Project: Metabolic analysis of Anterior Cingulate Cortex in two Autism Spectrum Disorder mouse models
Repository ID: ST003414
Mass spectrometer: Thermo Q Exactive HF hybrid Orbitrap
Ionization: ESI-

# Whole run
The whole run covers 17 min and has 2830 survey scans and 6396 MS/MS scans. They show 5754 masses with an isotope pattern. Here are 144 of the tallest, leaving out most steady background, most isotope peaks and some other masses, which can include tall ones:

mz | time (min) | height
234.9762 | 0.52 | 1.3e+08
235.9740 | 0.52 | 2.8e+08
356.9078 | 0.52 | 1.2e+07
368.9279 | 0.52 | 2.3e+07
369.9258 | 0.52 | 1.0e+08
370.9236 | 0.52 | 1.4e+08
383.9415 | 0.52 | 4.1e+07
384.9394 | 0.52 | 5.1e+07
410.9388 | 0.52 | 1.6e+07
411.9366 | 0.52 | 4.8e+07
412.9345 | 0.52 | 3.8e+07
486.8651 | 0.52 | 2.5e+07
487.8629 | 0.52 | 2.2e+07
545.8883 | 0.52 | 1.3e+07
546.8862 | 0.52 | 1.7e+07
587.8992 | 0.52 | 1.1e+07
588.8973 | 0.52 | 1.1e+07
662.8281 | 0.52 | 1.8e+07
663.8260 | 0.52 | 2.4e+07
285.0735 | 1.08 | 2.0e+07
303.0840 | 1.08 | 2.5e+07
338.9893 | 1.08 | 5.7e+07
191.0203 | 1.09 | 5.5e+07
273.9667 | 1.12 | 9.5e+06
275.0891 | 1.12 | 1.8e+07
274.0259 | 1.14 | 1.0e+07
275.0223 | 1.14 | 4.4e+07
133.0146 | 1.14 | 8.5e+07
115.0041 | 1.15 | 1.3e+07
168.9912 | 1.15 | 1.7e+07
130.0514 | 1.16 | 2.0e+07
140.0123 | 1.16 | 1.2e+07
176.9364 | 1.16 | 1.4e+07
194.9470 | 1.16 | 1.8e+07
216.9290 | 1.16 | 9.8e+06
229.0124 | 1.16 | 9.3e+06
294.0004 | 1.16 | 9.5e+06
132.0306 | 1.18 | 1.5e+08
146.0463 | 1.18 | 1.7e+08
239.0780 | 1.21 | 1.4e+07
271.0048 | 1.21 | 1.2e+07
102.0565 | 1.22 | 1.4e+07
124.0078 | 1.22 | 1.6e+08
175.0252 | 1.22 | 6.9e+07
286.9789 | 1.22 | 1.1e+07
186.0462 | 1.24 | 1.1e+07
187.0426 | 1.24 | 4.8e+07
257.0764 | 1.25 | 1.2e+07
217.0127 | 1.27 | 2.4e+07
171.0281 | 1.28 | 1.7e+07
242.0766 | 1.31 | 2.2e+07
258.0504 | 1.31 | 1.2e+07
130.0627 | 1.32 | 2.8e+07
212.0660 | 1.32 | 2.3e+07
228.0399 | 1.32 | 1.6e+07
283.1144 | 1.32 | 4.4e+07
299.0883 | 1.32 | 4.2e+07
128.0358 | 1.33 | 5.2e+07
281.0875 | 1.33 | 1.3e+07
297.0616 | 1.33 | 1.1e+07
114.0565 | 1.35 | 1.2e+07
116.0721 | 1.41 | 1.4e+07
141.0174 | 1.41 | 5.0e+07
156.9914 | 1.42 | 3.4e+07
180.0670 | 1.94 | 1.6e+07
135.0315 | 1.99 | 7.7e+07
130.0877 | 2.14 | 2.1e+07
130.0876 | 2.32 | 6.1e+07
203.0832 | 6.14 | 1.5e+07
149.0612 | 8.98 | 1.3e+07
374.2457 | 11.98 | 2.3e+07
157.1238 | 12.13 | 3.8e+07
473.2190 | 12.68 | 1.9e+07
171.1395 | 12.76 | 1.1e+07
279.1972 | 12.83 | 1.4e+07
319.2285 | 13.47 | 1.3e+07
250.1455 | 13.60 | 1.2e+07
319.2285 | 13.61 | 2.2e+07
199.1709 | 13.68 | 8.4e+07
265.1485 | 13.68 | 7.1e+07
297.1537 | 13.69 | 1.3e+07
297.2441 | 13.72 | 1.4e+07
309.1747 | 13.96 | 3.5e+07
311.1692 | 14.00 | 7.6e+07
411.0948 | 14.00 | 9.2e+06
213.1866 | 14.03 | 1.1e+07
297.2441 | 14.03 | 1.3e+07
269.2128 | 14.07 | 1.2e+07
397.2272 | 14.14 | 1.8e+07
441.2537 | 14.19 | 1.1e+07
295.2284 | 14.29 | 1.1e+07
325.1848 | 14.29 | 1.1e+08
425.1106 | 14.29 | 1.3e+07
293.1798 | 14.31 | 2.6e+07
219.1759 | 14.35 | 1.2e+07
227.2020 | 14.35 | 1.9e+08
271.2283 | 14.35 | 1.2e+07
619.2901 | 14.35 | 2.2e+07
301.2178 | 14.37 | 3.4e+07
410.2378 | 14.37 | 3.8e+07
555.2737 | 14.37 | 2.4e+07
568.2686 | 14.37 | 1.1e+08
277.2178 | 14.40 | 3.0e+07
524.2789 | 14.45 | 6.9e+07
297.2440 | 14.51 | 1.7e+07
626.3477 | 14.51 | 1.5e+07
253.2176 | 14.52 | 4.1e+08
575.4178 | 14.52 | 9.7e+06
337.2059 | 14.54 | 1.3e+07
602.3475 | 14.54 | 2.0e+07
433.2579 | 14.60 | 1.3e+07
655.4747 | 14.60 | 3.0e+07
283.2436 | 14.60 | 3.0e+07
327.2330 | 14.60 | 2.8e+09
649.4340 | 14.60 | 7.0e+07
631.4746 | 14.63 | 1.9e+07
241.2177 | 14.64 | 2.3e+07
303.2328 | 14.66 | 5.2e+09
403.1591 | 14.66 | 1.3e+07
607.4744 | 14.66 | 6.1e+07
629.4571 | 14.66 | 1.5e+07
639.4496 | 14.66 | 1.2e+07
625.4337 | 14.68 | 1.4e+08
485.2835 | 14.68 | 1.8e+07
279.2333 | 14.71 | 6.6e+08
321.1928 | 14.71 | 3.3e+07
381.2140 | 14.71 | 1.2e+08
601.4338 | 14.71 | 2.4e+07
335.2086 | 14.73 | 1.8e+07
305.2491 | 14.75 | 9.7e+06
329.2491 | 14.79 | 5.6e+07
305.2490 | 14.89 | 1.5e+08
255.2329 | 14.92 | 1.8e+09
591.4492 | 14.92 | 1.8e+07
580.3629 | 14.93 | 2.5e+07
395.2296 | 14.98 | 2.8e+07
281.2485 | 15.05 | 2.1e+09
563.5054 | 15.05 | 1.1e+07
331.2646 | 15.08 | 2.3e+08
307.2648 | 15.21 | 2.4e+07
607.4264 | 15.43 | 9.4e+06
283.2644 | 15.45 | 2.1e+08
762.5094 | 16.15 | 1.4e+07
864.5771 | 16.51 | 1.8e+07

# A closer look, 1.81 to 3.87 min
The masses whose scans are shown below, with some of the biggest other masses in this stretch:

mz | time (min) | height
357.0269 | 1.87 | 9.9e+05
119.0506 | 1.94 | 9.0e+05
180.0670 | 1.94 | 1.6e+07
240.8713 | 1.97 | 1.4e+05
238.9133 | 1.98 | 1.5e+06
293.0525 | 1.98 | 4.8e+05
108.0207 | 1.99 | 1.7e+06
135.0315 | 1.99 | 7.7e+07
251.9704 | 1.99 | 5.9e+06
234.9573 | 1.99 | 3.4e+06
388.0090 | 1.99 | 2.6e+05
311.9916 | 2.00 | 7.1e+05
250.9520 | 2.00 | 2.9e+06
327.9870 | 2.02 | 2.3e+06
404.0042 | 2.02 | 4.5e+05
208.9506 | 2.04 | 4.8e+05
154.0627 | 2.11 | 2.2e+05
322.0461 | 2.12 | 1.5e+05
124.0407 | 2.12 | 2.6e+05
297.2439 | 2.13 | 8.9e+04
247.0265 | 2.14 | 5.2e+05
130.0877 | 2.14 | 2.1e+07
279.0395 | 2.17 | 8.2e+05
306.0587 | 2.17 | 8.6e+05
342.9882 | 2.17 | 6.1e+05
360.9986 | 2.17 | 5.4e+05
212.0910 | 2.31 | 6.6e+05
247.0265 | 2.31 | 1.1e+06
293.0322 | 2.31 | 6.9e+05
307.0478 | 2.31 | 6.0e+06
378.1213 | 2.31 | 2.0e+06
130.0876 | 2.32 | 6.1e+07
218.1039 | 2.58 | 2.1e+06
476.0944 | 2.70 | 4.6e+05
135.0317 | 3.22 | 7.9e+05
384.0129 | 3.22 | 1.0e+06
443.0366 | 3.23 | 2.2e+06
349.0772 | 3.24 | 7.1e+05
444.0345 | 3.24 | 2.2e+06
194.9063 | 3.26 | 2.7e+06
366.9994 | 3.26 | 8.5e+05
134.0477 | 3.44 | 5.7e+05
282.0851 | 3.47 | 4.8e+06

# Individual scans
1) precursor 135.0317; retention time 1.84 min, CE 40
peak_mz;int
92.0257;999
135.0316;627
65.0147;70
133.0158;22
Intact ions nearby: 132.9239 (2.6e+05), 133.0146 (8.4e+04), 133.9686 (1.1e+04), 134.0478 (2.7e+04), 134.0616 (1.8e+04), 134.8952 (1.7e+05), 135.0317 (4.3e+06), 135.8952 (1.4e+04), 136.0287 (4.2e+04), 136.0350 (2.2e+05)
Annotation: The ion is C5H3N4O-. Confidence 1.00.
Peak assignments: 135.0316 = C5H3N4O- precursor; 92.0257 = C4H2N3- (HNCO lost); 65.0147 = C3HN2- (C2H2N2O lost)

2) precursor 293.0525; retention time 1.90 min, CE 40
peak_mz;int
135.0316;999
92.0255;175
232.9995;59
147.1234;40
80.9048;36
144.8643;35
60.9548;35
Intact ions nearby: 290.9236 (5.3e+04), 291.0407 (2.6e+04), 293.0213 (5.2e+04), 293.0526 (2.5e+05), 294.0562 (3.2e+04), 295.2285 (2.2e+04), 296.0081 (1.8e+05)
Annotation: Tentative formulas, best first: C11H9N4O6-, score 0.13.

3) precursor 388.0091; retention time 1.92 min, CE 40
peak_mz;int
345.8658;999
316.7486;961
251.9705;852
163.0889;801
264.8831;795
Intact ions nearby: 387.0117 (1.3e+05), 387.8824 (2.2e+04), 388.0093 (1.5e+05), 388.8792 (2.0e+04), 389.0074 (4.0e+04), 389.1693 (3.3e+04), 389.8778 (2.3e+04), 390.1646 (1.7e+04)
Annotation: Reads as inorganic or metal-containing ion. Confidence 0.65.

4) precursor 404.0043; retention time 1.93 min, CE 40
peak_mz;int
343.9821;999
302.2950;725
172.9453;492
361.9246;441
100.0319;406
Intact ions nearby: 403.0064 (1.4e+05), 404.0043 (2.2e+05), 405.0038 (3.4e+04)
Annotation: Reads as inorganic or metal-containing ion. Confidence 0.65.

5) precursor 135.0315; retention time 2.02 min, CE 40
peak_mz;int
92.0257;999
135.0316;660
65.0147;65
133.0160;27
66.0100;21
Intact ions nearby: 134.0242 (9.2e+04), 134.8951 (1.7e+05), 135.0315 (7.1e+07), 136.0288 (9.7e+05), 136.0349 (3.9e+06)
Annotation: The ion is C5H3N4O-. This scan alone may not settle the call. Confidence 0.98.
Peak assignments: 135.0316 = C5H3N4O- precursor; 92.0257 = C4H2N3- (HNCO lost); 65.0147 = C3HN2- (C2H2N2O lost)

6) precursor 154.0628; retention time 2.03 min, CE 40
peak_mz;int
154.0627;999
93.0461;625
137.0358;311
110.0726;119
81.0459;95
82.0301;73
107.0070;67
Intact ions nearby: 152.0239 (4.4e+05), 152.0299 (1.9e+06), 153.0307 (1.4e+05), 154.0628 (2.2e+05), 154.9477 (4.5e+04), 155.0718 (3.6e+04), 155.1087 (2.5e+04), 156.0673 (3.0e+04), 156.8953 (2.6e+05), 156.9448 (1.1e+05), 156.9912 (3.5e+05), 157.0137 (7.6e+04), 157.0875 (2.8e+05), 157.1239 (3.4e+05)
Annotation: The ion is C6H8N3O2-. Confidence 1.00. Likely class: Carboxylic acids and derivatives.
Peak assignments: 154.0627 = C6H8N3O2- precursor; 137.0358 = C6H5N2O2- (NH3 lost); 110.0726 = C5H8N3- (CO2 lost); 93.0461 = C5H5N2- (CH3NO2 lost); 82.0301 = C4H4NO- (C2H4N2O lost); 81.0459 = C4H5N2- (C2H3NO2 lost)

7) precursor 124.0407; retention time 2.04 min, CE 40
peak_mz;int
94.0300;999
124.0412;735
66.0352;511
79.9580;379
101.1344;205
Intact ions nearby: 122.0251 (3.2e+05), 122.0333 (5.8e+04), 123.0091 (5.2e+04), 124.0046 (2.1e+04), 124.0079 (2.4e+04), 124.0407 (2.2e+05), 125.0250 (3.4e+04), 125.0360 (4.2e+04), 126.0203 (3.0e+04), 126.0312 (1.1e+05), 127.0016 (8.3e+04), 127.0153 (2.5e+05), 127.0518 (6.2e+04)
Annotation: The ion is C6H6NO2-. Confidence 1.00.
Peak assignments: 124.0412 = C6H6NO2- precursor; 94.0300 = C5H4NO- (CH2O lost); 66.0352 = C4H4N- (C2H2O2 lost)

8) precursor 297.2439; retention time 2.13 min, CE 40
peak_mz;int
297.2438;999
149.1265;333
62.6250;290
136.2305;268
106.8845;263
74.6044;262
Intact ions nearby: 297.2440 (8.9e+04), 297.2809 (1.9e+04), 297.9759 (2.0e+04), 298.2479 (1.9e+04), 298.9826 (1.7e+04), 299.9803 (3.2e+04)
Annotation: Tentative composition C18H33O3-. This scan alone may not settle the call. Much of the strong signal is not assigned to this ion.

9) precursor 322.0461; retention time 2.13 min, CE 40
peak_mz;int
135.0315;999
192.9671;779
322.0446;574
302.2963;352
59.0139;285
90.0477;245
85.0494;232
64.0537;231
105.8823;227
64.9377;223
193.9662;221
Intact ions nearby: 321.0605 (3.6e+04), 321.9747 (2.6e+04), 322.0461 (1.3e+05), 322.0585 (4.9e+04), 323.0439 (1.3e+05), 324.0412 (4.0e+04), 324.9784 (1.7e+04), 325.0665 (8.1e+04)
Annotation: No confident match or formula.

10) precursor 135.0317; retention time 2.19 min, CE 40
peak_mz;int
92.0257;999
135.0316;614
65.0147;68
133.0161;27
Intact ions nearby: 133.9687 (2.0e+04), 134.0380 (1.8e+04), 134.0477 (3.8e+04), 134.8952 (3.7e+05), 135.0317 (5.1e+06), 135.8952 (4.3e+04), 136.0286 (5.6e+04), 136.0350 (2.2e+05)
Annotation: The ion is C5H3N4O-. Confidence 1.00. Likely class: Imidazopyrimidines.
Peak assignments: 135.0316 = C5H3N4O- precursor; 92.0257 = C4H2N3- (HNCO lost); 65.0147 = C3HN2- (C2H2N2O lost)

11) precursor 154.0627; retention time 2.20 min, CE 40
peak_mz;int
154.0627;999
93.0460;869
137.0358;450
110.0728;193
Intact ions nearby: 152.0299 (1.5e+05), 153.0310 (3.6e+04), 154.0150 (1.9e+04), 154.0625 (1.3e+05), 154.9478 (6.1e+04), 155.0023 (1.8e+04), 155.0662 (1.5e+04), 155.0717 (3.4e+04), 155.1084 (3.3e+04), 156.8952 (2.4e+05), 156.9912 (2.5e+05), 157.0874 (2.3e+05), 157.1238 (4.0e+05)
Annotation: The ion is C6H8N3O2-. Confidence 1.00.
Peak assignments: 154.0627 = C6H8N3O2- precursor; 137.0358 = C6H5N2O2- (NH3 lost); 110.0728 = C5H8N3- (CO2 lost); 93.0460 = C5H5N2- (CH3NO2 lost)

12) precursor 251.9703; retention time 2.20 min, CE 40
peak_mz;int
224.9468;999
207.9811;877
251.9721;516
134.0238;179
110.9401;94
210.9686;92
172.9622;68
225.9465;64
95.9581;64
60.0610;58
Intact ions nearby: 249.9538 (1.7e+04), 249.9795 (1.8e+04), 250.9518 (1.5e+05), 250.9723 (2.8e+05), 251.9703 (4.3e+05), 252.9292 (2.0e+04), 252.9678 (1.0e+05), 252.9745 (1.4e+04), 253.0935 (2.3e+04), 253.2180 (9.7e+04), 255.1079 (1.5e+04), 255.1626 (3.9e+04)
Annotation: Reads as inorganic or metal-containing ion. Confidence 0.80.

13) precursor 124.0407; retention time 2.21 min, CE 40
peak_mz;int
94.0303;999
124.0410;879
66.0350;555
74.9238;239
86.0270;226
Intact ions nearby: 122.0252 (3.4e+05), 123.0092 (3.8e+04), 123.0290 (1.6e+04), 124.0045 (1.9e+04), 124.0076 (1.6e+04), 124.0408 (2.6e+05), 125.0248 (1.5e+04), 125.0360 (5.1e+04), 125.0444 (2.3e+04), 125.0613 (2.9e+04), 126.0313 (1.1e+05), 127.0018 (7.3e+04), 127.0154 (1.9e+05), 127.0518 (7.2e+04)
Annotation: The ion is C6H6NO2-. Confidence 1.00.
Peak assignments: 124.0410 = C6H6NO2- precursor; 94.0303 = C5H4NO- (CH2O lost); 66.0350 = C4H4N- (C2H2O2 lost)

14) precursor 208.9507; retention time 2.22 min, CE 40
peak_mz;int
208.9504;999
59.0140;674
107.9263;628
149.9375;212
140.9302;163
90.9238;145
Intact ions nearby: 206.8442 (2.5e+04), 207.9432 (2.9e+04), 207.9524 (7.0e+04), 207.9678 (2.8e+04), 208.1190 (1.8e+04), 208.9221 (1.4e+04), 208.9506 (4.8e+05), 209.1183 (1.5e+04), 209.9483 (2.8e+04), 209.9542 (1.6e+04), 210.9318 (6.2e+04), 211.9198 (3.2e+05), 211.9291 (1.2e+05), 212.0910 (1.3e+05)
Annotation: Reads as inorganic or metal-containing ion. Confidence 0.80.

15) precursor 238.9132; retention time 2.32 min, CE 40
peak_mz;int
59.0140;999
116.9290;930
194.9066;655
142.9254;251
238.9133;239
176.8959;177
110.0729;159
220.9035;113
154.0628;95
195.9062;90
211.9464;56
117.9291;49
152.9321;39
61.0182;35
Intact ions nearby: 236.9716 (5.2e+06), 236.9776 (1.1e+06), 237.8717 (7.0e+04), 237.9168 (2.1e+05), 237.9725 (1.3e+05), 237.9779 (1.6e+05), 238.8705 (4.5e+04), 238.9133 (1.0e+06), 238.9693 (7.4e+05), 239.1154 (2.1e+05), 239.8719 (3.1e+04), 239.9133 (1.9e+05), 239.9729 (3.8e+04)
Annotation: Reads as inorganic or metal-containing ion. Confidence 0.80. The spectrum may be mixed.

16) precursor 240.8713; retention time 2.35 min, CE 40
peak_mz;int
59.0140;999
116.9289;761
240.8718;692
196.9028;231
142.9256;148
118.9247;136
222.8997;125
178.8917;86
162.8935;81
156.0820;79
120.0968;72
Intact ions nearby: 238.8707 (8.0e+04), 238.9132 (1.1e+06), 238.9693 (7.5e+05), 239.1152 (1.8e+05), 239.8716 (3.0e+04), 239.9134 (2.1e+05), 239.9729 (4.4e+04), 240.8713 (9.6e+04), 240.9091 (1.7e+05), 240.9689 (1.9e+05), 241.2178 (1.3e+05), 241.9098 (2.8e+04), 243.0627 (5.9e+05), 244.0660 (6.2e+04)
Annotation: Reads as inorganic or metal-containing ion. Confidence 0.80. The spectrum may be mixed.

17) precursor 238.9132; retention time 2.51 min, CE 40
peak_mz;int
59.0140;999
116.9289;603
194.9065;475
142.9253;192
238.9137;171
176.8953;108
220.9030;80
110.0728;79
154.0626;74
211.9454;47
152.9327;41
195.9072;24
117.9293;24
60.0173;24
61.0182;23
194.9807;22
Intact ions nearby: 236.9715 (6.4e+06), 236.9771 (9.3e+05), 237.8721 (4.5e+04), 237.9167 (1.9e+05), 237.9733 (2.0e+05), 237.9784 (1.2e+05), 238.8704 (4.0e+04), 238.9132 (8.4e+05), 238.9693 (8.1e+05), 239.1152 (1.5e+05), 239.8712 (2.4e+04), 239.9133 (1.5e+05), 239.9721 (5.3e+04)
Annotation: Reads as inorganic or metal-containing ion. Confidence 0.80. The spectrum may be mixed.

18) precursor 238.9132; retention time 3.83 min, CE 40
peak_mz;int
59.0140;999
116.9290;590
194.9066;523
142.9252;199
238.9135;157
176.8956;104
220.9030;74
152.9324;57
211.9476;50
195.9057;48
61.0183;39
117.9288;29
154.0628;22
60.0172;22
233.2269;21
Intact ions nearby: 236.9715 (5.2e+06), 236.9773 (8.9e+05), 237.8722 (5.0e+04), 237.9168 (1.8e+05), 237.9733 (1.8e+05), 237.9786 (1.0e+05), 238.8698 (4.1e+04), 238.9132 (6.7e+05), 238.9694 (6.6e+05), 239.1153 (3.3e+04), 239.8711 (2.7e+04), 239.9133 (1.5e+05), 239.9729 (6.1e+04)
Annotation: Reads as inorganic or metal-containing ion. Confidence 0.80. The spectrum may be mixed.

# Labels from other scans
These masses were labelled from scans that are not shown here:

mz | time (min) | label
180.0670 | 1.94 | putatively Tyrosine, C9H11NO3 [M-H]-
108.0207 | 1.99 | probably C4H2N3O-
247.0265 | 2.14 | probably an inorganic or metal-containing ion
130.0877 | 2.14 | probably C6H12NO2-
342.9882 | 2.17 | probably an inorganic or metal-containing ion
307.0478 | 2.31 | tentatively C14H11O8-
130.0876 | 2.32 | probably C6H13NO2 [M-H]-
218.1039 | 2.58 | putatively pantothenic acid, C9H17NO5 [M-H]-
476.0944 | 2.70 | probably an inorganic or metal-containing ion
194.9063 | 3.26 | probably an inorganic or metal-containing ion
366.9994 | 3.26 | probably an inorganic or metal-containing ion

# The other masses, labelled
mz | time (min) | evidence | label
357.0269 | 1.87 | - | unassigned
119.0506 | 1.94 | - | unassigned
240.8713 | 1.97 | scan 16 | probably an inorganic or metal-containing ion
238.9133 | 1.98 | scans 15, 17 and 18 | probably an inorganic or metal-containing ion
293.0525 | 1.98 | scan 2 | unassigned
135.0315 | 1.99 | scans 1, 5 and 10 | C5H3N4O-
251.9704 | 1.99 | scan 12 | probably an inorganic or metal-containing ion
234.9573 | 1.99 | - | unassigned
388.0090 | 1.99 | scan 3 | probably an inorganic or metal-containing ion
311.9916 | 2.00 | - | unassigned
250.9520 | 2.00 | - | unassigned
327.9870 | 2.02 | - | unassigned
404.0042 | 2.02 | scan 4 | probably an inorganic or metal-containing ion
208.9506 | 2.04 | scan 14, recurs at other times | probably an inorganic or metal-containing ion (perhaps background, or a peak's tail)
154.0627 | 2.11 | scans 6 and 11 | C6H8N3O2-
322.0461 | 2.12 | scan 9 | unassigned
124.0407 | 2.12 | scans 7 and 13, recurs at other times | C6H6NO2- (perhaps background, or a peak's tail)
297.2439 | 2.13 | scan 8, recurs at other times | tentatively C18H33O3- (the spectrum may be mixed) (perhaps background, or a peak's tail)
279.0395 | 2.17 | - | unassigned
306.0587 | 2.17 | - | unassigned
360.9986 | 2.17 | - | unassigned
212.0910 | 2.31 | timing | probably [M-H+CH3COONa]- of the molecule that gives 130.0876 (C6H13NO2)
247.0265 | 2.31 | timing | probably [M-H]- of the molecule that gives 307.0478 (tentatively C12H8O6)
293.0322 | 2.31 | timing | probably [M+HCOO]- of the molecule that gives 307.0478 (tentatively C12H8O6)
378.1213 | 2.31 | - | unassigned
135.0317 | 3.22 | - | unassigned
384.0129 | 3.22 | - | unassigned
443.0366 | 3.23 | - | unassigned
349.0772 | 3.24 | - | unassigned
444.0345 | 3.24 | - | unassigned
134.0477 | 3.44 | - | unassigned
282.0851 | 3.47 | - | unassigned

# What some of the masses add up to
- At 2.31 min, 3 masses probably come from one molecule, C12H8O6: 307.0478 [M+CH3COO]-, 247.0265 [M-H]- and 293.0322 [M+HCOO]-.
- At 2.32 min, 2 masses probably come from one molecule, C6H13NO2: 130.0876 [M-H]- and 212.0910 [M-H+CH3COONa]-.